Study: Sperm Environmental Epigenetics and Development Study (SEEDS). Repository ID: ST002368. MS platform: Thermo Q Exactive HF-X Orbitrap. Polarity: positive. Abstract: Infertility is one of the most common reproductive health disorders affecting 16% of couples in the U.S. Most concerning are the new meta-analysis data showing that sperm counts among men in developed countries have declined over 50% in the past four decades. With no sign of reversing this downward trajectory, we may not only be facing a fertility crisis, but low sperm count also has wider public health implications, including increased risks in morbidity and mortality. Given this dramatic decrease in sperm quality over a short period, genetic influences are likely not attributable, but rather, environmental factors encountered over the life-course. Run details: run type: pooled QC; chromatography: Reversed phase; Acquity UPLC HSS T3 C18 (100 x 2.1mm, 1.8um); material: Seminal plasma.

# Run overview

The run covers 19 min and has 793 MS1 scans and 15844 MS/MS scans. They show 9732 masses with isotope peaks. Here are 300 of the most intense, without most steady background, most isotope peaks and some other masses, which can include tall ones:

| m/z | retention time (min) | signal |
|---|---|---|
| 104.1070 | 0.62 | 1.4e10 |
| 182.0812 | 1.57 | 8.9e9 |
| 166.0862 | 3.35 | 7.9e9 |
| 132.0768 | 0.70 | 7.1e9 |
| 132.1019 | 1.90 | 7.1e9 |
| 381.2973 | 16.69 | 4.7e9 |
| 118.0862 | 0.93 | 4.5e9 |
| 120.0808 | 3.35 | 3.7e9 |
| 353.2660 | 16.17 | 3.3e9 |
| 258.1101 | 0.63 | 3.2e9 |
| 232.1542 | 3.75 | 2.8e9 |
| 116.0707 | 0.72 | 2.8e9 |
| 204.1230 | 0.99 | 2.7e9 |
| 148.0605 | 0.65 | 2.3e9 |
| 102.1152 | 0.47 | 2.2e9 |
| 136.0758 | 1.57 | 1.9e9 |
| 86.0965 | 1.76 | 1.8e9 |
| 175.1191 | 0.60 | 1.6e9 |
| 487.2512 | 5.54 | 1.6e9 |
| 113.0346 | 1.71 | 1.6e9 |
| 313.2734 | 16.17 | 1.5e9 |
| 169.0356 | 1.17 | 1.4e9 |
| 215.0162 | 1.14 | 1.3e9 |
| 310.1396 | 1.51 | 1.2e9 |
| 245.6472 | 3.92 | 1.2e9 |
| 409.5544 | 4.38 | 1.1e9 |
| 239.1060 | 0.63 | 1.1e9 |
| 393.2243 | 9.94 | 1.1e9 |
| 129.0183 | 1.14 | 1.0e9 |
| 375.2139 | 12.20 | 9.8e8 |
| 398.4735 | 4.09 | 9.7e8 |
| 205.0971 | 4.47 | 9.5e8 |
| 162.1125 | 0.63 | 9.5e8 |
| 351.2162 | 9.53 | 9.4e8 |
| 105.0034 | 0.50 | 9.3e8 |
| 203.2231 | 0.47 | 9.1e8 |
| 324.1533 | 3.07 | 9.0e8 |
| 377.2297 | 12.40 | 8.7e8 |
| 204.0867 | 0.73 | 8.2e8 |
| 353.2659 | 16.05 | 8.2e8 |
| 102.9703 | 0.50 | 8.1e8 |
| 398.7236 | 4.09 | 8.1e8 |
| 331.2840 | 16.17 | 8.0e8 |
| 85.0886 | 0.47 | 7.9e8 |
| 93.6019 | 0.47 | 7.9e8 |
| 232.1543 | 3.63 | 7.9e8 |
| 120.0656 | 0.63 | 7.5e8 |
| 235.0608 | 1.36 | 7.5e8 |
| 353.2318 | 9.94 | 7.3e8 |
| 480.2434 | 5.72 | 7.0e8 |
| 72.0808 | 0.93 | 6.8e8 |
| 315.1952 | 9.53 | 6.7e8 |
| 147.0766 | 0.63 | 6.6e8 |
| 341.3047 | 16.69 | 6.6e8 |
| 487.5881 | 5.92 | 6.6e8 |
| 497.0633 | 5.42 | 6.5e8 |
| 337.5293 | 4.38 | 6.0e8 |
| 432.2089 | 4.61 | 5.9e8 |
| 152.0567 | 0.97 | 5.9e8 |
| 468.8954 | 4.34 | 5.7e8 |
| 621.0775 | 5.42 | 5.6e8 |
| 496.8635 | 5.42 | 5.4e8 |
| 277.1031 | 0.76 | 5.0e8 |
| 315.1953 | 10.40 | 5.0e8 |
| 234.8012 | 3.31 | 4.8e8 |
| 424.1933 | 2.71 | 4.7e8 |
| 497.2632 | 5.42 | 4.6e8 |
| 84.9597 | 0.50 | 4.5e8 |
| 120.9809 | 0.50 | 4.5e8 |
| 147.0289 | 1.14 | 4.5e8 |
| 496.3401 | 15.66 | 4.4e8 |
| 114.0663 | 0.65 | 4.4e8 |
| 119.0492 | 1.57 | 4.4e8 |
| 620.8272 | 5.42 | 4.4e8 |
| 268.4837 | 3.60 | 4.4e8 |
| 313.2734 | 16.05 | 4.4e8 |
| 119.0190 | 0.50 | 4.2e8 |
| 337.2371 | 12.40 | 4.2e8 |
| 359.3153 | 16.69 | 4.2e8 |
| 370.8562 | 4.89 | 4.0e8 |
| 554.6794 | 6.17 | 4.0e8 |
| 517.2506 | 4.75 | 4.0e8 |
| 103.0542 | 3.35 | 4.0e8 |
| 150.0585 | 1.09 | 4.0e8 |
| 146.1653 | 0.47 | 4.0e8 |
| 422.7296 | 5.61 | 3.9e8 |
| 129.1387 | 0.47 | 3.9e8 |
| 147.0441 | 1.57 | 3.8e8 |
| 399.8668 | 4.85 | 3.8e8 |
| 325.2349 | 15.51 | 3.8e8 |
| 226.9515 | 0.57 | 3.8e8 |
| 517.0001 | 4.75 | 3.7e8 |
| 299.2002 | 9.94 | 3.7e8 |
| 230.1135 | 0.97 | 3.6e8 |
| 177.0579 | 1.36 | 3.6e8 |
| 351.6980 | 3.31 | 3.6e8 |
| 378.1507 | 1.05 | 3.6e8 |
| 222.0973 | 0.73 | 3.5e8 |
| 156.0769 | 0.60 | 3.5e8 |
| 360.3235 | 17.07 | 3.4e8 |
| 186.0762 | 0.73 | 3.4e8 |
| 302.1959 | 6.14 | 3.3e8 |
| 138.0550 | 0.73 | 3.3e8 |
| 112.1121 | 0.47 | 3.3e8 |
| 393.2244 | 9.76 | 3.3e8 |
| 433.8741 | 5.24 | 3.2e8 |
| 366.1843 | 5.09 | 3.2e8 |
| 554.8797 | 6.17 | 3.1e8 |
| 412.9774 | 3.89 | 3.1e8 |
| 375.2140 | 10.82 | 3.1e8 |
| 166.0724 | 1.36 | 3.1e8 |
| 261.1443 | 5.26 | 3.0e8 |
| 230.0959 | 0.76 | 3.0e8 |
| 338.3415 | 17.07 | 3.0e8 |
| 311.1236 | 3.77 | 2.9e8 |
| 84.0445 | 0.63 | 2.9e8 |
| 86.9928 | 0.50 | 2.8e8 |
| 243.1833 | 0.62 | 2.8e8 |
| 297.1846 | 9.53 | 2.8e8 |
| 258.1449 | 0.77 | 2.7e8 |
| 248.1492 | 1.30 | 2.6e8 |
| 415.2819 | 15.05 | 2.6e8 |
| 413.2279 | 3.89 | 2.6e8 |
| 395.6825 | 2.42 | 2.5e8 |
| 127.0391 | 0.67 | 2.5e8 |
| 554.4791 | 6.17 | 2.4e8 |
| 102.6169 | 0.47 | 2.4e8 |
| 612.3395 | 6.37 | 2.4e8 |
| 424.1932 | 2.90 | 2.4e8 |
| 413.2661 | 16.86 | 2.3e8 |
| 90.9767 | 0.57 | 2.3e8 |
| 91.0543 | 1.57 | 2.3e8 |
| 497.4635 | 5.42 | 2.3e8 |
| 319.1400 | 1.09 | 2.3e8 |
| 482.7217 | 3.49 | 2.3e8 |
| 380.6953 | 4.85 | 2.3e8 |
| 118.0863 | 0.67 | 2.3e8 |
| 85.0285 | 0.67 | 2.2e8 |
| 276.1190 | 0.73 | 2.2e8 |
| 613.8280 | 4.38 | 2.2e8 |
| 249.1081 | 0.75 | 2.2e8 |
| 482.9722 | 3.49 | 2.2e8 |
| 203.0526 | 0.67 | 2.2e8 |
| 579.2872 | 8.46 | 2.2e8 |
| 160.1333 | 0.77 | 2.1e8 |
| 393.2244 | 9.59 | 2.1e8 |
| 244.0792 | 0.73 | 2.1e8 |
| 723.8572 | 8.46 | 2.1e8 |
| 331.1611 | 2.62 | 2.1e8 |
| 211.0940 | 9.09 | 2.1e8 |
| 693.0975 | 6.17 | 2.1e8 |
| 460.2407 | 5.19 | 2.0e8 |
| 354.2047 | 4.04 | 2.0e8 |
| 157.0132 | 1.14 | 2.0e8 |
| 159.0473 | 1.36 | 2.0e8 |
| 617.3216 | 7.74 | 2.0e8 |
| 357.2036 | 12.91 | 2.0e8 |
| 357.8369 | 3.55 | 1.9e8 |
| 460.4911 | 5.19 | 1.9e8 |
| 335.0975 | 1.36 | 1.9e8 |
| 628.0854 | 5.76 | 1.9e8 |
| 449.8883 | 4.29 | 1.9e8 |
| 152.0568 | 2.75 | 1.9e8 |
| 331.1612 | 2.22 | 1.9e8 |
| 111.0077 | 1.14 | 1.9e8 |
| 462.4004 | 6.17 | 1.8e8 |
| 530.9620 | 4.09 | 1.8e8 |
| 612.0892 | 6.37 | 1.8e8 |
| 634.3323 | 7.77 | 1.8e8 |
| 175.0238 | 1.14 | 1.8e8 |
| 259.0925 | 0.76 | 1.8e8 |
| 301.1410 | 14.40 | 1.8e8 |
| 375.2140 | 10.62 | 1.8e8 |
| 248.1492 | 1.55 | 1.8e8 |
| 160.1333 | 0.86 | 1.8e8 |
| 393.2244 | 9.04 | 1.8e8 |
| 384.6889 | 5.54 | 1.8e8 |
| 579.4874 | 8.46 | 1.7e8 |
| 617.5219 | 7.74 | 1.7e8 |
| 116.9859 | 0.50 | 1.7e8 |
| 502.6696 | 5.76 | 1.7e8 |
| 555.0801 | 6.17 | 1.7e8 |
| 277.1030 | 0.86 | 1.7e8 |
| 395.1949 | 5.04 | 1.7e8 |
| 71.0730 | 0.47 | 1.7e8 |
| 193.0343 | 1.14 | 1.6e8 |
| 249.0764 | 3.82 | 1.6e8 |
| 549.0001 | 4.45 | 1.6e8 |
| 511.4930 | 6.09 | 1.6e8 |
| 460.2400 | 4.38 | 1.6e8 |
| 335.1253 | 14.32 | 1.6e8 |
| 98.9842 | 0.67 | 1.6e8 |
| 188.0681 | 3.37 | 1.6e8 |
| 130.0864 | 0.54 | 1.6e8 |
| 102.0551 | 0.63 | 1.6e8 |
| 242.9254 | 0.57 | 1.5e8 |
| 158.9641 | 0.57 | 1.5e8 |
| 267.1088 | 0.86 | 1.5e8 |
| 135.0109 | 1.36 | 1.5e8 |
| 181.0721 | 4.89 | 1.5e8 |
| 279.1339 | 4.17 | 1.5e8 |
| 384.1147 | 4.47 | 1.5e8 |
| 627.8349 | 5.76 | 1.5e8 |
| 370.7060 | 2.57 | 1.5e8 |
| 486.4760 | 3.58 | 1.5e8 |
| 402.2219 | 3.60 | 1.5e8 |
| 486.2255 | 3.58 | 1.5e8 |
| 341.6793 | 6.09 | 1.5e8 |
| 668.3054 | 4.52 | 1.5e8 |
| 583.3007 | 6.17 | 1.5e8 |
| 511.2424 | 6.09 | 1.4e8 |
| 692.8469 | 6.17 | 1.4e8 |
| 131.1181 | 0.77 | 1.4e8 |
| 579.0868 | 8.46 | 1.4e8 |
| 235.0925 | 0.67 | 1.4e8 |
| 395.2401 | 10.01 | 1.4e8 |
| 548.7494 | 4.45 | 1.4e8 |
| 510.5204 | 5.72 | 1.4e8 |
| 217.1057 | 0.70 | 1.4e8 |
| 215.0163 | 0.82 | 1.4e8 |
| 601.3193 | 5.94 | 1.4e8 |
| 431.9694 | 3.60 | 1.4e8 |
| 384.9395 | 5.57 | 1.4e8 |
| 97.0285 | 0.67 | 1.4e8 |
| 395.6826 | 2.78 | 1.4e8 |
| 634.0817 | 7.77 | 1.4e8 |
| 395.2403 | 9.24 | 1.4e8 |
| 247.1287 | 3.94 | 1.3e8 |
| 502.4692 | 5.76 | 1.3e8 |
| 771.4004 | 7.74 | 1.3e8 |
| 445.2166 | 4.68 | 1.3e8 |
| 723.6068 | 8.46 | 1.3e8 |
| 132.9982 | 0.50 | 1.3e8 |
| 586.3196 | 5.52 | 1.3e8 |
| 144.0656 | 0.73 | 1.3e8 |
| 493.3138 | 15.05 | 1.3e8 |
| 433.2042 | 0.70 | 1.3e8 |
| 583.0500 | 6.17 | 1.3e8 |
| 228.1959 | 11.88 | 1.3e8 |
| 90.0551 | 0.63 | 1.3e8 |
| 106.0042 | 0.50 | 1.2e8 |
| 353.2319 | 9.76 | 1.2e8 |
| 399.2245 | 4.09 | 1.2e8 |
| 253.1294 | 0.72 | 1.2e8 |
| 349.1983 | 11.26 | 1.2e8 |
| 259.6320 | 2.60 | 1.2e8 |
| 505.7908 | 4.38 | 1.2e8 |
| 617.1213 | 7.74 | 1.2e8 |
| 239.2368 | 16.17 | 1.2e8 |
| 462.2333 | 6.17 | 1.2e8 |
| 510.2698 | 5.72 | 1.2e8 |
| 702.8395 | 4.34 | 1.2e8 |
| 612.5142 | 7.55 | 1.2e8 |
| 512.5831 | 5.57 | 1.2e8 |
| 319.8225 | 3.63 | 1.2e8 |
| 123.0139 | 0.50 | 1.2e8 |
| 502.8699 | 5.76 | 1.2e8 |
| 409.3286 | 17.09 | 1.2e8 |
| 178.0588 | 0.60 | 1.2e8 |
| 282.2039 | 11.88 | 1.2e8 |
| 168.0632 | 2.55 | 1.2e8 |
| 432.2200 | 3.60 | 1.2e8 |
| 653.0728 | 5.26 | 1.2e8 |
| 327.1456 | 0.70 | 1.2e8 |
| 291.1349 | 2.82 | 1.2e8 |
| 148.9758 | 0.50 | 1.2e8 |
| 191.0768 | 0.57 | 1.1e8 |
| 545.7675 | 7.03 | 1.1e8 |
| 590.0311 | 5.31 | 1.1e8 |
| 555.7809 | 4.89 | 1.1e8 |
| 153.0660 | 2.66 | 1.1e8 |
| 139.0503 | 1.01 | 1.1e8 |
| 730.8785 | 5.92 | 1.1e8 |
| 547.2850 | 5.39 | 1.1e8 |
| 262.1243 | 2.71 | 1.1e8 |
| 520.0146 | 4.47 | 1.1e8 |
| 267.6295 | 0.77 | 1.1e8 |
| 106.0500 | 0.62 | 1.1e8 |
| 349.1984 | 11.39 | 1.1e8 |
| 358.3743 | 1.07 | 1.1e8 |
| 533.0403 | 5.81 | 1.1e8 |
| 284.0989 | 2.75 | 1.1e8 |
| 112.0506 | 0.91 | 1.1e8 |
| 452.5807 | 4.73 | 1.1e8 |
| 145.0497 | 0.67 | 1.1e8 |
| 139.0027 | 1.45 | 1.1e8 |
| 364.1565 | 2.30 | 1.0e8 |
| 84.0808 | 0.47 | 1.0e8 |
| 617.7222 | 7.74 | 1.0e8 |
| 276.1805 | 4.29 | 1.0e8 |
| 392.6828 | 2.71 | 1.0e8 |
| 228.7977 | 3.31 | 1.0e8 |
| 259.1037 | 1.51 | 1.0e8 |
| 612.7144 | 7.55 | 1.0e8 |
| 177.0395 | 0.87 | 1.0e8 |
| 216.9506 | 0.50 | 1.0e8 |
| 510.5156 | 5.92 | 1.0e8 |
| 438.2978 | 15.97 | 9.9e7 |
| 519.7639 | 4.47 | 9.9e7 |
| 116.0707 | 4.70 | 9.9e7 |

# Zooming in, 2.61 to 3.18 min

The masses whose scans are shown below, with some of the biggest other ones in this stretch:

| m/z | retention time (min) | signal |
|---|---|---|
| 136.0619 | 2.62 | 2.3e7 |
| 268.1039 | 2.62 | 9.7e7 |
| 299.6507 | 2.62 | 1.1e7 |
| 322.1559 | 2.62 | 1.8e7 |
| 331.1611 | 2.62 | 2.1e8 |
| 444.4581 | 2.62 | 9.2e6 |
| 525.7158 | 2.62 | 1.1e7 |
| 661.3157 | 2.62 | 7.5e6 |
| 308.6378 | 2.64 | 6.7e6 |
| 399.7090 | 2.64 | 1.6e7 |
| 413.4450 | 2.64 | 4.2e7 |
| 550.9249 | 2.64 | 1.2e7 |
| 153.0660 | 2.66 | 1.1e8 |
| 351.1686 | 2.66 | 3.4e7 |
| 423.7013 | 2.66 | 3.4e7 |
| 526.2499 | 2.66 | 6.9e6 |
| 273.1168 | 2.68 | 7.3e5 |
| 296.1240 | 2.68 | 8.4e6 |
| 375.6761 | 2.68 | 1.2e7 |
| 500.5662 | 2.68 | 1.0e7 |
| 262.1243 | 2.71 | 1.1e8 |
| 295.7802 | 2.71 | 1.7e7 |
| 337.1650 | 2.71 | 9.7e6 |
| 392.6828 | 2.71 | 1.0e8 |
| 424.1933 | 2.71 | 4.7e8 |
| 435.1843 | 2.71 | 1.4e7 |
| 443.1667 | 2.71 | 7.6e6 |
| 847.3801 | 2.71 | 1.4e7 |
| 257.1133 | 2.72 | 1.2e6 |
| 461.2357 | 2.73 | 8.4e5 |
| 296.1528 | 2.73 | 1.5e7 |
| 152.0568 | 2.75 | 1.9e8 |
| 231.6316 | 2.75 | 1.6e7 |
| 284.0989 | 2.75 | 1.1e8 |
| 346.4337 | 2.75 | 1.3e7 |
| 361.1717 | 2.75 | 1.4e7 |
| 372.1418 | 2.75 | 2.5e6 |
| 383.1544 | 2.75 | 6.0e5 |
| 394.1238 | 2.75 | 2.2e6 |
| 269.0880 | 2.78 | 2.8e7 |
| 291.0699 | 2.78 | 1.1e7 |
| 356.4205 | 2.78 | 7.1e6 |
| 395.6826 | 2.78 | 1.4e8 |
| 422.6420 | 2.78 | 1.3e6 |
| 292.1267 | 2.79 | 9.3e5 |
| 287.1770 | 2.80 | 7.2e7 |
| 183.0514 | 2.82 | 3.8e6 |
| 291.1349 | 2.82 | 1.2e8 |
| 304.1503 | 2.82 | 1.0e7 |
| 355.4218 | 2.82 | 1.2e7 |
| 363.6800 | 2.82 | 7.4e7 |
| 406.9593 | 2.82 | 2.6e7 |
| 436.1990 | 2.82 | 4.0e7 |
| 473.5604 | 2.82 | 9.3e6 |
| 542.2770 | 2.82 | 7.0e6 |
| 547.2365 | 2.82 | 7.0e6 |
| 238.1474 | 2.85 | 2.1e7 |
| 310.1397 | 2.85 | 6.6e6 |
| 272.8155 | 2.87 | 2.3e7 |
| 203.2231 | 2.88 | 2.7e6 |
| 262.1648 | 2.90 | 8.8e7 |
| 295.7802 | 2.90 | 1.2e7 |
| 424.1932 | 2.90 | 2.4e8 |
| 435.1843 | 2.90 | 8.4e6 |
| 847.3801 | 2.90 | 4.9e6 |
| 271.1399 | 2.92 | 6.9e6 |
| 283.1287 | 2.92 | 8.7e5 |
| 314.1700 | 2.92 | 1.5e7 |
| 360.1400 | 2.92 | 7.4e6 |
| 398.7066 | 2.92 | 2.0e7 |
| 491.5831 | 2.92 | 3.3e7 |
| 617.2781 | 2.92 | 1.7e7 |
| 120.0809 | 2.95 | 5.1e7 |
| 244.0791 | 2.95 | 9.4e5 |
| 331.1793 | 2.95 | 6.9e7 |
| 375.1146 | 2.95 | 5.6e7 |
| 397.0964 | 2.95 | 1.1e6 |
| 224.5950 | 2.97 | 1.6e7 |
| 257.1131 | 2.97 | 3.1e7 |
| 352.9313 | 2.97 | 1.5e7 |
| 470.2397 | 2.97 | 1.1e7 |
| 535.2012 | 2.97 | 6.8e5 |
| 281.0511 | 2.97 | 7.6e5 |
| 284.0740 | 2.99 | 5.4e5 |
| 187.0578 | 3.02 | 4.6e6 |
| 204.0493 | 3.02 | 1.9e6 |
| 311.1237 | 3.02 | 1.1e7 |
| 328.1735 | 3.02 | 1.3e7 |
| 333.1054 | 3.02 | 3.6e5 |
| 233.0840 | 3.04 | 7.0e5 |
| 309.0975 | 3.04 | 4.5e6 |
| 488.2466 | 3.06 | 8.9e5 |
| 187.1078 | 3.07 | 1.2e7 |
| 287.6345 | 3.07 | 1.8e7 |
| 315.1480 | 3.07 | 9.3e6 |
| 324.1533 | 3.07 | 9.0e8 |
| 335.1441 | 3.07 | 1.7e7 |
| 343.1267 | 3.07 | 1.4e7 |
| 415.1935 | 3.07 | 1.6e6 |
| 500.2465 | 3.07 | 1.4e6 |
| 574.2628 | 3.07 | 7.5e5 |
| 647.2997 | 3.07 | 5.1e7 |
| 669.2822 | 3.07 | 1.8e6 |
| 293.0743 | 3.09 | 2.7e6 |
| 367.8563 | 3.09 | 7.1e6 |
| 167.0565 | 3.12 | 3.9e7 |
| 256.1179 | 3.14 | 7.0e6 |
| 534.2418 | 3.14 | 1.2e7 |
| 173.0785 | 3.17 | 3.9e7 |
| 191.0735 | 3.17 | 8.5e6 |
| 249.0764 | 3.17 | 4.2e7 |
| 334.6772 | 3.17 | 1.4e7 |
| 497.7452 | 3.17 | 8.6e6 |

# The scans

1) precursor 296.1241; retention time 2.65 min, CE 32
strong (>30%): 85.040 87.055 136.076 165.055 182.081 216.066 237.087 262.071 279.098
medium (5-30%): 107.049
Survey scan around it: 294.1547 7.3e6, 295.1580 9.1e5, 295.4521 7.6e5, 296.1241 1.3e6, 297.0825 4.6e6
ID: Assigned product ions: 237.087 C11H13N2O4+, 216.066 C12H10NO3+, 165.055 C9H9O3+, 85.040 C3H5N2O+. Ion formula C13H18N3O5+; adduct and structure open. The spectrum may be mixed.

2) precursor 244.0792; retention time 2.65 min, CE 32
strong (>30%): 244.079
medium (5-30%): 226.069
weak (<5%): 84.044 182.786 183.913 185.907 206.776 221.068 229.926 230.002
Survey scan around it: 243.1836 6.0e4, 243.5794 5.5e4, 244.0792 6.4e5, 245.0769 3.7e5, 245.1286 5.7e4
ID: Ion C8H15NNaO6+, likely [M+Na]+ of C8H15NO6; structure open.

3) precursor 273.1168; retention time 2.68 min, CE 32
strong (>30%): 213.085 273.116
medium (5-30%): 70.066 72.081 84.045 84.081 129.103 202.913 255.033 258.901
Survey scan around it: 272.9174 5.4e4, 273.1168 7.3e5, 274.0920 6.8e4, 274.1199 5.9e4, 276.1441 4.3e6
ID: Low-mass fragments fit 84.045 C4H6NO+, 72.081 C4H10N+, 70.066 C4H8N+.

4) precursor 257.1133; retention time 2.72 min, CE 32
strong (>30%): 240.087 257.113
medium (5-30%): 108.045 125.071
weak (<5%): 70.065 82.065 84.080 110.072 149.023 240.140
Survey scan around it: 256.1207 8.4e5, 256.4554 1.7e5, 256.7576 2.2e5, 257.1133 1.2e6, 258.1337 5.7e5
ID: Tentatively 1-(beta-Ribofuranosyl)-1,4-dihydronicotinamide, NC(=O)C1=CN(C2OC(CO)C(O)C2O)C=CC1 (C11H16N2O5, [M+H]+).
Candidates for C11H16N2O5 [M+H]+, with the chance of each: 1-(beta-Ribofuranosyl)-1,4-dihydronicotinamide, NC(=O)C1=CN(C2OC(CO)C(O)C2O)C=CC1 (0.56); NC(=O)C1=CN(C2(O)COC(CO)C2O)C=CC1 (0.03); not listed (0.41)

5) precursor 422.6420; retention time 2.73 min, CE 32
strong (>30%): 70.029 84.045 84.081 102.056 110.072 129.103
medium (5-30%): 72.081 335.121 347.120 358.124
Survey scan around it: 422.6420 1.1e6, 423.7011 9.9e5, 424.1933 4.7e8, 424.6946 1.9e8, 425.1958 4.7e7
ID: Low-mass fragments fit 129.103 C6H13N2O+, 102.056 C4H8NO2+, 84.081 C5H10N+, 84.045 C4H6NO+, 70.029 C3H4NO+.

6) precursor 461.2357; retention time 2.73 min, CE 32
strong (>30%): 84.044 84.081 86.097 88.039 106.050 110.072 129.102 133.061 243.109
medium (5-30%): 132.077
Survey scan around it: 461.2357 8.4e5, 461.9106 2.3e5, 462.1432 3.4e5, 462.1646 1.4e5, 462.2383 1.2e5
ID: Ion C18H33N6O8+, likely [M+H]+ of C18H32N6O8; structure open. Likely class: Polypeptides. A better scan would help confirm this.

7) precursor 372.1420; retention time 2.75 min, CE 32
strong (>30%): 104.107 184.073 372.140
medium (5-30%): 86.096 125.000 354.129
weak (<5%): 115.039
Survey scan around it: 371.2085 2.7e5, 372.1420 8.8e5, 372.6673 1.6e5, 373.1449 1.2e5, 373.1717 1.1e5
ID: Ion C13H27NO9P+, likely [M+H]+ of C13H26NO9P; structure open.

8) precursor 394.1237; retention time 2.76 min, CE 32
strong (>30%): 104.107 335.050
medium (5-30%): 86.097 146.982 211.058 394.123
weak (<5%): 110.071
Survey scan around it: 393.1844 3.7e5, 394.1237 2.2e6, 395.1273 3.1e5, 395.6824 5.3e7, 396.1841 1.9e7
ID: Appears at about the same time as scan 7, and together they fit one molecule, C13H26NO9P, as [M+H]+ there and [M+Na]+ here. Tentatively the lipid LPC 5:1;O2 (C13H26NO9P, [M+Na]+).

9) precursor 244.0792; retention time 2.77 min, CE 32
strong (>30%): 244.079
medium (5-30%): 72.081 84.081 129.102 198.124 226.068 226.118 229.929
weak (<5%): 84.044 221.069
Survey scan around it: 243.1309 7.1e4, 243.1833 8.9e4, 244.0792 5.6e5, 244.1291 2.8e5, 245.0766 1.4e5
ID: Ion formula C8H15NNaO6+; adduct and structure open. A better scan would help confirm this.

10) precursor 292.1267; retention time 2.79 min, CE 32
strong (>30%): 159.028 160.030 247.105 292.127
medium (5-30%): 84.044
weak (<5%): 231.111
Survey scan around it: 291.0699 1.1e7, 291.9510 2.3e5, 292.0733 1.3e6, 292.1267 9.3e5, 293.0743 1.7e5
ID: Ion formula C12H19N3NaO4+; adduct and structure open. Another ion of the same compound would help confirm this. The spectrum may be mixed.

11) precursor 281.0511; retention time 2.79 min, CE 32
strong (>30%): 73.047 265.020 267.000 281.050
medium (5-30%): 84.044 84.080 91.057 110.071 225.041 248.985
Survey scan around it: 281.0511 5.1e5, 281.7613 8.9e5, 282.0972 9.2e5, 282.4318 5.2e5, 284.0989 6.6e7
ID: Likely siloxane background ion. The spectrum may be mixed.

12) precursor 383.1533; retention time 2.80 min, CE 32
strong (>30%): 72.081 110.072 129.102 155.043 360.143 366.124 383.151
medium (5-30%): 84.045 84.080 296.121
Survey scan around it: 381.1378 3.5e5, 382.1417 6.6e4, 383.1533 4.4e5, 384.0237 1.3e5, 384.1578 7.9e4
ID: Low-mass fragments fit 110.072 C5H8N3+, 84.080 C5H10N+, 84.045 C4H6NO+, 72.081 C4H10N+.

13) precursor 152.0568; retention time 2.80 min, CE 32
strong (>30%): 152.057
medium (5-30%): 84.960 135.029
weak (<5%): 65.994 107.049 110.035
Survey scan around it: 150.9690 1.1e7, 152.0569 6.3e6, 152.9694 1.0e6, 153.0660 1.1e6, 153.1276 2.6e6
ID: Ion formula probably C5H6N5O+.

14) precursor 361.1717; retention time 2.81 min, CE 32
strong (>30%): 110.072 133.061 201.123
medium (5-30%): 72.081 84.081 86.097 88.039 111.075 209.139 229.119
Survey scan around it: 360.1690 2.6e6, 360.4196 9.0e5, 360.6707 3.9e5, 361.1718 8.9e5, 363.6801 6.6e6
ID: Tentatively Asn-Leu-Asp, CC(C)CC(NC(=O)C(N)CC(N)=O)C(=O)NC(CC(=O)O)C(=O)O or a related isomer (C14H24N4O7, [M+H]+).

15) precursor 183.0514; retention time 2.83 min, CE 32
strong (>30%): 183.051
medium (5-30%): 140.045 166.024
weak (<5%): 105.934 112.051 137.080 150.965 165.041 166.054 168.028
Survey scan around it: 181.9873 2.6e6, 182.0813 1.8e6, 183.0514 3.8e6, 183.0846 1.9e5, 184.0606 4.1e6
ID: Tentatively 7-Methyluric acid, Cn1c(=O)[nH]c2[nH]c(=O)[nH]c(=O)c21 or a related isomer (C6H6N4O3, [M+H]+).
Candidates for C6H6N4O3 [M+H]+, with the chance of each: 7-Methyluric acid, Cn1c(=O)[nH]c2[nH]c(=O)[nH]c(=O)c21 (0.42); 3-methyl-4,9-dihydropurine-2,6,8-trione, CN1C(=O)NC(=O)C2=NC(=O)NC21 (0.13); 5-methyl-3,7-dihydropurine-2,6,8-trione, CC12NC(=O)N=C1NC(=O)NC2=O (0.07); 9-Methyluric acid, Cn1c(=O)[nH]c2c(=O)[nH]c(=O)[nH]c21 (0.03); not listed (0.35)

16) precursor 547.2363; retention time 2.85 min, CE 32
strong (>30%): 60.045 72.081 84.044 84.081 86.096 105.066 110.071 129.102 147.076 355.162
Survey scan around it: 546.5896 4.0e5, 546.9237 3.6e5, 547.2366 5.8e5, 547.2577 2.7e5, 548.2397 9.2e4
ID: Ion C21H35N6O11+, likely [M+H]+ of C21H34N6O11; structure open. A better scan would help confirm this. The spectrum may be mixed.
Candidates for C21H34N6O11 [M+H]+, with the chance of each: CC(C)C(NC(=O)CNC(=O)C(CC(=O)O)NC(=O)C(N)CCC(=O)O)C(=O)NC(CCC(N)=O)C(=O)O (in silico) (0.11); not listed (0.89)

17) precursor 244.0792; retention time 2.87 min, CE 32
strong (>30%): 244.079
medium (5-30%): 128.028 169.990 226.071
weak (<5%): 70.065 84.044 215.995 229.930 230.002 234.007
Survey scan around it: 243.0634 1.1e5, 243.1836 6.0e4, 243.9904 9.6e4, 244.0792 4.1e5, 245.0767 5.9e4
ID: Ion formula C8H15NNaO6+; adduct and structure open. A better scan would help confirm this.

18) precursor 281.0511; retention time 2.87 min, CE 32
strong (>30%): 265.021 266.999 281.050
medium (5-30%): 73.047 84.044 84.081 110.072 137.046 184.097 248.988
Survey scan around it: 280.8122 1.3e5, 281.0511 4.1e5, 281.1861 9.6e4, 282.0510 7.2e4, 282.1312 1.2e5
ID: Likely siloxane background ion. The spectrum may be mixed.

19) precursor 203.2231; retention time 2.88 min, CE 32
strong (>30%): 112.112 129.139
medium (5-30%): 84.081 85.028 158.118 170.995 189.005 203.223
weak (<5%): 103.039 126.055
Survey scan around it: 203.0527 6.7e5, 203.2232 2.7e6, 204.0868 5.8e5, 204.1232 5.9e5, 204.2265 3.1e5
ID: Assigned ions: 129.139 C7H17N2+, 84.081 C5H10N+. [M+H]+ of C10H26N4: Spermine, NCCCNCCCCNCCCN.

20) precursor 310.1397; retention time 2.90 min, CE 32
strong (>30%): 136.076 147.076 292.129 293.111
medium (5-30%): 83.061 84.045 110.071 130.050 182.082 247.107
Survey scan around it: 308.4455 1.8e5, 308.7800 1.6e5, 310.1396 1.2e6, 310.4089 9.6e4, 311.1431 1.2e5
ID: Tentatively Gln-Tyr, NC(=O)CCC(N)C(=O)NC(Cc1ccc(O)cc1)C(=O)O or a related isomer (C14H19N3O5, [M+H]+).

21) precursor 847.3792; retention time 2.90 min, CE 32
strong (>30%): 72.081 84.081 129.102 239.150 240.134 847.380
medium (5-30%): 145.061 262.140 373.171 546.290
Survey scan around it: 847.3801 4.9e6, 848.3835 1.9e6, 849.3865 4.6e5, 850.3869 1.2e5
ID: Ion C33H55N10O16+, likely [M+H]+ of C33H54N10O16; structure open.

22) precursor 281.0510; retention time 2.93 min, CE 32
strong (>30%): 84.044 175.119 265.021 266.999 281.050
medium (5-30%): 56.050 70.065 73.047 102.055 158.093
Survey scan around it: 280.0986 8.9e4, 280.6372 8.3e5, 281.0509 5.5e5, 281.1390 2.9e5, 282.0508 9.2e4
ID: Likely siloxane background ion. A better scan would help confirm this. The spectrum may be mixed.

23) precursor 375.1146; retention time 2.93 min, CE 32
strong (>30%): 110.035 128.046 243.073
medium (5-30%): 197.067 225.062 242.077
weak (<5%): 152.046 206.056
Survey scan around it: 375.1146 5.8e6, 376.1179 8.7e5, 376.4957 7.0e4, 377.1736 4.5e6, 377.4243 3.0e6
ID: Likely Nc1c(C(=O)NC(CC(=O)O)C(=O)O)ncn1C1OC(CO)C(O)C1O (C13H18N4O9, [M+H]+).
Candidates for C13H18N4O9 [M+H]+, with the chance of each: Nc1c(C(=O)NC(CC(=O)O)C(=O)O)ncn1C1OC(CO)C(O)C1O (0.74); not listed (0.26)

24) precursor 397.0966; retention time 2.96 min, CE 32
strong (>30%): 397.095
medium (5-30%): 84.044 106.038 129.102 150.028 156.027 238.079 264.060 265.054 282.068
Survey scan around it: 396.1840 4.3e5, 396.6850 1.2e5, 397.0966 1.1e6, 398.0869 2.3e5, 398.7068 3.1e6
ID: Comes out with scan 23, and the two masses fit one molecule, C13H18N4O9, as [M+H]+ there and [M+Na]+ here. Tentatively Nc1c(C(=O)NC(CC(=O)O)C(=O)O)ncn1C1OC(CO)C(O)C1O (C13H18N4O9, [M+Na]+). Another ion of the same compound would help confirm this.

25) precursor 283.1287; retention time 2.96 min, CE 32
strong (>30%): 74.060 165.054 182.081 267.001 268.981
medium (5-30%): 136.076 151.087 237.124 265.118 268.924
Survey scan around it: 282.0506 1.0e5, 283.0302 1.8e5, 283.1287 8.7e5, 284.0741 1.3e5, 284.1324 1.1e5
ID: Tentatively Thr-Tyr, CC(O)C(N)C(=O)NC(Cc1ccc(O)cc1)C(=O)O or a related isomer (C13H18N2O5, [M+H]+).

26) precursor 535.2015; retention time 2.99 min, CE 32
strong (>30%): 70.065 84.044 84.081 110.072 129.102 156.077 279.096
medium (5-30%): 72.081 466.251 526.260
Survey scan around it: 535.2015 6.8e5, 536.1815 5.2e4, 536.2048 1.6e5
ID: Ion formula probably C22H32N4NaO10+. Another ion of the same compound would help confirm this.

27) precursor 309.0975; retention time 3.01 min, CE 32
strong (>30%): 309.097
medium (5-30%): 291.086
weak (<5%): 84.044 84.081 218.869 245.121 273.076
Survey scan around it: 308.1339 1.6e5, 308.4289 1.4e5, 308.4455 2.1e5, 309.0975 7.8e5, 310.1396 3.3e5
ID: Precursor loses H2O to 291.086, 2 H2O to 273.076. Low-mass fragments fit 84.081 C5H10N+, 84.044 C4H6NO+.

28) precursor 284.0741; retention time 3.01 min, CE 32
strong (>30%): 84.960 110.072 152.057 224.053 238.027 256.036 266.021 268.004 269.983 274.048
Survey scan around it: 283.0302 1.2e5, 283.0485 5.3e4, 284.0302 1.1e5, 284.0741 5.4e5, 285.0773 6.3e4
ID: Precursor loses C2H4O2 to 224.053.

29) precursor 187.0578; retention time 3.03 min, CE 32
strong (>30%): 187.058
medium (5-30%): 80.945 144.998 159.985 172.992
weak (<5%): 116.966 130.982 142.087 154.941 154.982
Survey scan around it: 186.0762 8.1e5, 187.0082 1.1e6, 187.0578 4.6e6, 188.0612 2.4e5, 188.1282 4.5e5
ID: Not annotated.

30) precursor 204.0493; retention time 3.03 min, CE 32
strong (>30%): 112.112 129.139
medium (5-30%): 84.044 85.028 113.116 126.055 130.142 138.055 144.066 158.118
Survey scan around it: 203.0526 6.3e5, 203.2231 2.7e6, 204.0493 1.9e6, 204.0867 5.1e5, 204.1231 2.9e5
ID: Ion formula C6H7N5NaO2+; adduct and structure open. Another ion of the same compound would help confirm this. Some main peaks are unassigned, so the spectrum may be mixed.

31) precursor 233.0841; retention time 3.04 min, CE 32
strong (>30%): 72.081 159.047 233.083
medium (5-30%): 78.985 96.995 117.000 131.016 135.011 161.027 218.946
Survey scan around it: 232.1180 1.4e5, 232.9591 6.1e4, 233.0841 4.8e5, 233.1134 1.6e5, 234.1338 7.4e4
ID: No annotation.

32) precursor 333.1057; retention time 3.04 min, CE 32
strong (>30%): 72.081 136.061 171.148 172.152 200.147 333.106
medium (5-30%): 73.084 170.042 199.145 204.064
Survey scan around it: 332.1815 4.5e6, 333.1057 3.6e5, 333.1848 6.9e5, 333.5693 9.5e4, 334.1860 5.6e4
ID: Ion formula C14H18N2NaO6+; adduct and structure open. Another ion of the same compound would help confirm this. The spectrum may be mixed.

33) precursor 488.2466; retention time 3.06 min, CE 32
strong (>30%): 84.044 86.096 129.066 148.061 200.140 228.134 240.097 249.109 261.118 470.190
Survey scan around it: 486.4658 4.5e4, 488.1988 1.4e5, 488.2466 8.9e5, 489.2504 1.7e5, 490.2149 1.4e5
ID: Ion formula probably C19H34N7O8+.

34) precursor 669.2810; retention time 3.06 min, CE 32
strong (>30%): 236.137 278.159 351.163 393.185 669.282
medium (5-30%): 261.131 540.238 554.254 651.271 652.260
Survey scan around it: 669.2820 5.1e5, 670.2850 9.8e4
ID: Assigned ions: 540.238 C20H35N7NaO9+, 278.159 C11H21N5NaO2+, 236.137 C10H19N3NaO2+. Ion C25H42N8NaO12+, likely [M+Na]+ of C25H42N8O12; structure open.

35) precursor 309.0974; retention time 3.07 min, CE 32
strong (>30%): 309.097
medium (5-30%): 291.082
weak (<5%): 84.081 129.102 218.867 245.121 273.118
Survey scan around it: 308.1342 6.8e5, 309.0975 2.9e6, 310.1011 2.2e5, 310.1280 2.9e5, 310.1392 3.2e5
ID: Low-mass fragments fit 129.102 C6H13N2O+, 84.081 C5H10N+.

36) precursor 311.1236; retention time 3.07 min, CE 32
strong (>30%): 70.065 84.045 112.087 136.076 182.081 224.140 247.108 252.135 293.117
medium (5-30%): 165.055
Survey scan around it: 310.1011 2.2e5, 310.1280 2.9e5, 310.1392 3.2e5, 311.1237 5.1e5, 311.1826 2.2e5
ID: Likely alpha-Glutamyl-Tyrosine, NC(CCC(=O)O)C(=O)NC(Cc1ccc(O)cc1)C(=O)O or a close isomer (C14H18N2O6, [M+H]+). Likely class: Carboxylic acids and derivatives.
Candidates for C14H18N2O6 [M+H]+, with the chance of each: alpha-Glutamyl-Tyrosine, NC(CCC(=O)O)C(=O)NC(Cc1ccc(O)cc1)C(=O)O (0.37); not listed (0.63)

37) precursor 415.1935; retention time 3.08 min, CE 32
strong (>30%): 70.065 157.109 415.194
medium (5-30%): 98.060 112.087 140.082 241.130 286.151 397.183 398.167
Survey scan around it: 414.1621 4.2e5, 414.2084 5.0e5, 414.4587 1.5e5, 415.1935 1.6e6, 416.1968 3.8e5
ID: Ion C16H27N6O7+, likely [M+H]+ of C16H26N6O7; structure open.

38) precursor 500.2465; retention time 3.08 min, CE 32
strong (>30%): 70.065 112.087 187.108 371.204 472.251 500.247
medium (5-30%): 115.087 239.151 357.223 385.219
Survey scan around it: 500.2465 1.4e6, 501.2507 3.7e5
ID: Precursor loses CO to 472.251, C5H7NO3 to 371.204. Low-mass fragments fit 115.087 C5H11N2O+, 112.087 C5H10N3+, 70.065 C4H8N+.

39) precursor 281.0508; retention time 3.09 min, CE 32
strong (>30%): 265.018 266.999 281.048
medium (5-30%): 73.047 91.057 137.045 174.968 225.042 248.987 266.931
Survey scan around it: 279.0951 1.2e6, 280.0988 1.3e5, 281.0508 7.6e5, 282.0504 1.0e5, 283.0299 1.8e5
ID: Likely siloxane background ion.

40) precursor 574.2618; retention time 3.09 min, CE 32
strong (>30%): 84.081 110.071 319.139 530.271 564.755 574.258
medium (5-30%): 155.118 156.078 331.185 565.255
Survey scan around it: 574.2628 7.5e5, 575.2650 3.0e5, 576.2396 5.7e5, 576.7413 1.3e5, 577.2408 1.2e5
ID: Ranked ion formulas (unconfirmed): C26H36N7O8+, score 0.08. Precursor loses CO2 to 530.271. Low-mass fragments fit 155.118 C8H15N2O+, 110.071 C5H8N3+, 84.081 C5H10N+.

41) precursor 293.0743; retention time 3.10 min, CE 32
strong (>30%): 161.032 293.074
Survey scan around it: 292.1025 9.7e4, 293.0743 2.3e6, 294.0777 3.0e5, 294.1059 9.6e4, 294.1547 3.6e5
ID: Ion C11H14N2NaO6+, likely [M+Na]+ of C11H14N2O6; structure open. Another ion of the same compound would help confirm this.

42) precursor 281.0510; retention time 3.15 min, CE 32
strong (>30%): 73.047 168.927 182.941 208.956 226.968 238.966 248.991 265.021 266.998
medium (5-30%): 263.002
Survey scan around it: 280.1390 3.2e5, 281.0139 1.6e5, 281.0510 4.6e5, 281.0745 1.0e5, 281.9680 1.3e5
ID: Likely inorganic or metal-containing ion.

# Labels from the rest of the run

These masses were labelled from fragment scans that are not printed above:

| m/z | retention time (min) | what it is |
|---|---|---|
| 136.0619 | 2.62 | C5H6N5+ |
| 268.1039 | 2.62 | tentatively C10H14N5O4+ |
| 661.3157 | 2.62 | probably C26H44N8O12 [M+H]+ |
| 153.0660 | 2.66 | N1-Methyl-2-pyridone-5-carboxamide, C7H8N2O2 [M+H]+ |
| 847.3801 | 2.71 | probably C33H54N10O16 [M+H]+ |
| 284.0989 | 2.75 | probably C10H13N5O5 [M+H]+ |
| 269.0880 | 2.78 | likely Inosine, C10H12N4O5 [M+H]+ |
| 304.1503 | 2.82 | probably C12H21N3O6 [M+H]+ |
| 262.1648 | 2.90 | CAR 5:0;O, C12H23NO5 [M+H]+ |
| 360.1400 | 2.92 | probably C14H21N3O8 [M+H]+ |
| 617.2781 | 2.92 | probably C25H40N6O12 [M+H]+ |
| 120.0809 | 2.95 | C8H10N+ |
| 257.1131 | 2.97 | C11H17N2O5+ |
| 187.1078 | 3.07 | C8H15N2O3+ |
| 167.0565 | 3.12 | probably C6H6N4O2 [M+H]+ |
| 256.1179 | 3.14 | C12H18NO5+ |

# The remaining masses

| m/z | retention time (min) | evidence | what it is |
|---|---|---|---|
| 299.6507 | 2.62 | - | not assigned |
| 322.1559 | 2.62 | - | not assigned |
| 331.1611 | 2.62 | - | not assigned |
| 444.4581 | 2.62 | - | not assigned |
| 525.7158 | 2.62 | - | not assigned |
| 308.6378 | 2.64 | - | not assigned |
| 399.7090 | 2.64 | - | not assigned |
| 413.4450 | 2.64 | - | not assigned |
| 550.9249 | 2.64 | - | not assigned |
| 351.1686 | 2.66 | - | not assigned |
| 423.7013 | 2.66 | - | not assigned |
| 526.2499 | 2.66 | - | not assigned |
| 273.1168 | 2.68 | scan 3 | not assigned |
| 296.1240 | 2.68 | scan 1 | C13H18N3O5+ (the spectrum may be mixed) |
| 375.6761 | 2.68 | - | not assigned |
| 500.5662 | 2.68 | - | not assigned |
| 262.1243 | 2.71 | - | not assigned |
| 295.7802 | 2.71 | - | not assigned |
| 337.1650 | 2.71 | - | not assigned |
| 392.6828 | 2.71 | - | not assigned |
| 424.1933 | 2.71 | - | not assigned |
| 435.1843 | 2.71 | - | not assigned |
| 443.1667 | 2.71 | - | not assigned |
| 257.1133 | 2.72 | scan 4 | tentatively 1-(beta-Ribofuranosyl)-1,4-dihydronicotinamide, C11H16N2O5 [M+H]+ |
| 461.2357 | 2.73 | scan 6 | probably C18H32N6O8 [M+H]+ |
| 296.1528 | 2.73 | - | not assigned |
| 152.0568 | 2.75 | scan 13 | tentatively C5H6N5O+ |
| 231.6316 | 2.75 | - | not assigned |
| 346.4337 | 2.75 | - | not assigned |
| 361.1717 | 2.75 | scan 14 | tentatively Asn-Leu-Asp or an isomer, C14H24N4O7 [M+H]+ |
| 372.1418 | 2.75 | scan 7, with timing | probably [M+H]+ of the molecule that gives 394.1238 (tentatively LPC 5:1;O2) |
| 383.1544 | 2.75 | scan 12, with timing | probably [M+Na]+ of the molecule that gives 361.1717 (tentatively Asn-Leu-Asp or an isomer) |
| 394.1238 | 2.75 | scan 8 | tentatively LPC 5:1;O2, C13H26NO9P [M+Na]+ |
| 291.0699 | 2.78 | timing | probably [M+Na]+ of the molecule that gives 269.0880 (likely Inosine) |
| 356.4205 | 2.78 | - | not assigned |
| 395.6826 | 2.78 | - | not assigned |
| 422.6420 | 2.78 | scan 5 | not assigned |
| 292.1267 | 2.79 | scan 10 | probably C12H19N3NaO4+ (the spectrum may be mixed) |
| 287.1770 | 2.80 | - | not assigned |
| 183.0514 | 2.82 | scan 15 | tentatively 7-Methyluric acid or an isomer, C6H6N4O3 [M+H]+ |
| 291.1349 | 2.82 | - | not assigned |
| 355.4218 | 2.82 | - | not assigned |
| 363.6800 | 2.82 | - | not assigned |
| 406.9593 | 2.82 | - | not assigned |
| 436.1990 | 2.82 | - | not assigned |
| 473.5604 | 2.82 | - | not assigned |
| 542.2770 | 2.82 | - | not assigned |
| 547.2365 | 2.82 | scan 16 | probably C21H34N6O11 [M+H]+ (the spectrum may be mixed) |
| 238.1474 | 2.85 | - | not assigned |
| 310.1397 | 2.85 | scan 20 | tentatively Gln-Tyr or an isomer, C14H19N3O5 [M+H]+ |
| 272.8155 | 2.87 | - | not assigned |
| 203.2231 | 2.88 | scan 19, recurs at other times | likely Spermine, C10H26N4 [M+H]+ (perhaps background, or a peak's tail) |
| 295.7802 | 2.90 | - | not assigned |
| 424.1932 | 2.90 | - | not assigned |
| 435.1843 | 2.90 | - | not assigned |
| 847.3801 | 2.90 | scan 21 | probably C33H54N10O16 [M+H]+ |
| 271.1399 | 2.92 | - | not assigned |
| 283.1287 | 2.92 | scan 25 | tentatively Thr-Tyr or an isomer, C13H18N2O5 [M+H]+ |
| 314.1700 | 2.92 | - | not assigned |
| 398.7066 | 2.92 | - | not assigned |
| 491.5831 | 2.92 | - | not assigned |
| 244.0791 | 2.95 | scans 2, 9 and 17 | probably C8H15NO6 [M+Na]+ |
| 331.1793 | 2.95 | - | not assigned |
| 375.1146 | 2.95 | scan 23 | likely Nc1c(C(=O)NC(CC(=O)O)C(=O)O)ncn1C1OC(CO)C(O)C1O, C13H18N4O9 [M+H]+ |
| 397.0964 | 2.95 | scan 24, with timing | probably [M+Na]+ of the molecule that gives 375.1146 (C13H18N4O9) |
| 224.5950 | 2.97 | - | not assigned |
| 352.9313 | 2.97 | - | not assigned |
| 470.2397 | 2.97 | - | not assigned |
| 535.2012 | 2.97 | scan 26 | tentatively C22H32N4NaO10+ |
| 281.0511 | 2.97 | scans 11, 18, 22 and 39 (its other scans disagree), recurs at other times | probably a siloxane background ion (perhaps background, or a peak's tail) |
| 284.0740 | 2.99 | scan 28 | not assigned |
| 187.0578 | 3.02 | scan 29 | not assigned |
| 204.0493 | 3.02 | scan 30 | probably C6H7N5NaO2+ (the spectrum may be mixed) |
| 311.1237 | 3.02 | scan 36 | likely alpha-Glutamyl-Tyrosine or an isomer, C14H18N2O6 [M+H]+ |
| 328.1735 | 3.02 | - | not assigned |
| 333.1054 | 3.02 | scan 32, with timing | probably [M+Na]+ of the molecule that gives 311.1237 (likely alpha-Glutamyl-Tyrosine or an isomer) |
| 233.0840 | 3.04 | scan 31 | not assigned |
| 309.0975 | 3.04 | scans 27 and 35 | not assigned |
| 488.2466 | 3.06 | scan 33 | tentatively C19H34N7O8+ |
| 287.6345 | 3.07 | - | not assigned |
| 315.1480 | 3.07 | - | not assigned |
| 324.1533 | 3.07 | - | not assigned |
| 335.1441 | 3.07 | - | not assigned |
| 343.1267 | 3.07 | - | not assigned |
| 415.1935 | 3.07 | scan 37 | probably C16H26N6O7 [M+H]+ |
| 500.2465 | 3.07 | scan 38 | not assigned |
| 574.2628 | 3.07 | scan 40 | not assigned |
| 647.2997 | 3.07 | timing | probably [M+H]+ of the molecule that gives 669.2822 (C25H42N8O12) |
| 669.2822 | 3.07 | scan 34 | probably C25H42N8O12 [M+Na]+ |
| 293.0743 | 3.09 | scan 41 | probably C11H14N2O6 [M+Na]+ |
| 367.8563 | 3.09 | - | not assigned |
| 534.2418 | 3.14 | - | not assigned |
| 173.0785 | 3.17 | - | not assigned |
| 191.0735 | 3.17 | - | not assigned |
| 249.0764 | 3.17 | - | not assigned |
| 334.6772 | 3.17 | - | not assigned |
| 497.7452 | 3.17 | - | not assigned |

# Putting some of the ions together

- At 2.75 min, 2 masses probably come from one molecule, tentatively Asn-Leu-Asp or an isomer (C14H24N4O7): 361.1717 [M+H]+ and 383.1544 [M+Na]+.
- At 2.75 min, 2 masses probably come from one molecule, tentatively LPC 5:1;O2 (C13H26NO9P): 394.1238 [M+Na]+ and 372.1418 [M+H]+.
- At 2.78 min, 2 masses probably come from one molecule, likely Inosine (C10H12N4O5): 269.0880 [M+H]+ and 291.0699 [M+Na]+.
- At 2.95 min, 2 masses probably come from one molecule, likely Nc1c(C(=O)NC(CC(=O)O)C(=O)O)ncn1C1OC(CO)C(O)C1O (C13H18N4O9): 375.1146 [M+H]+ and 397.0964 [M+Na]+.
- At 3.02 min, 2 masses probably come from one molecule, likely alpha-Glutamyl-Tyrosine or an isomer (C14H18N2O6): 311.1237 [M+H]+ and 333.1054 [M+Na]+.
- At 3.07 min, 2 masses probably come from one molecule, C25H42N8O12: 669.2822 [M+Na]+ and 647.2997 [M+H]+.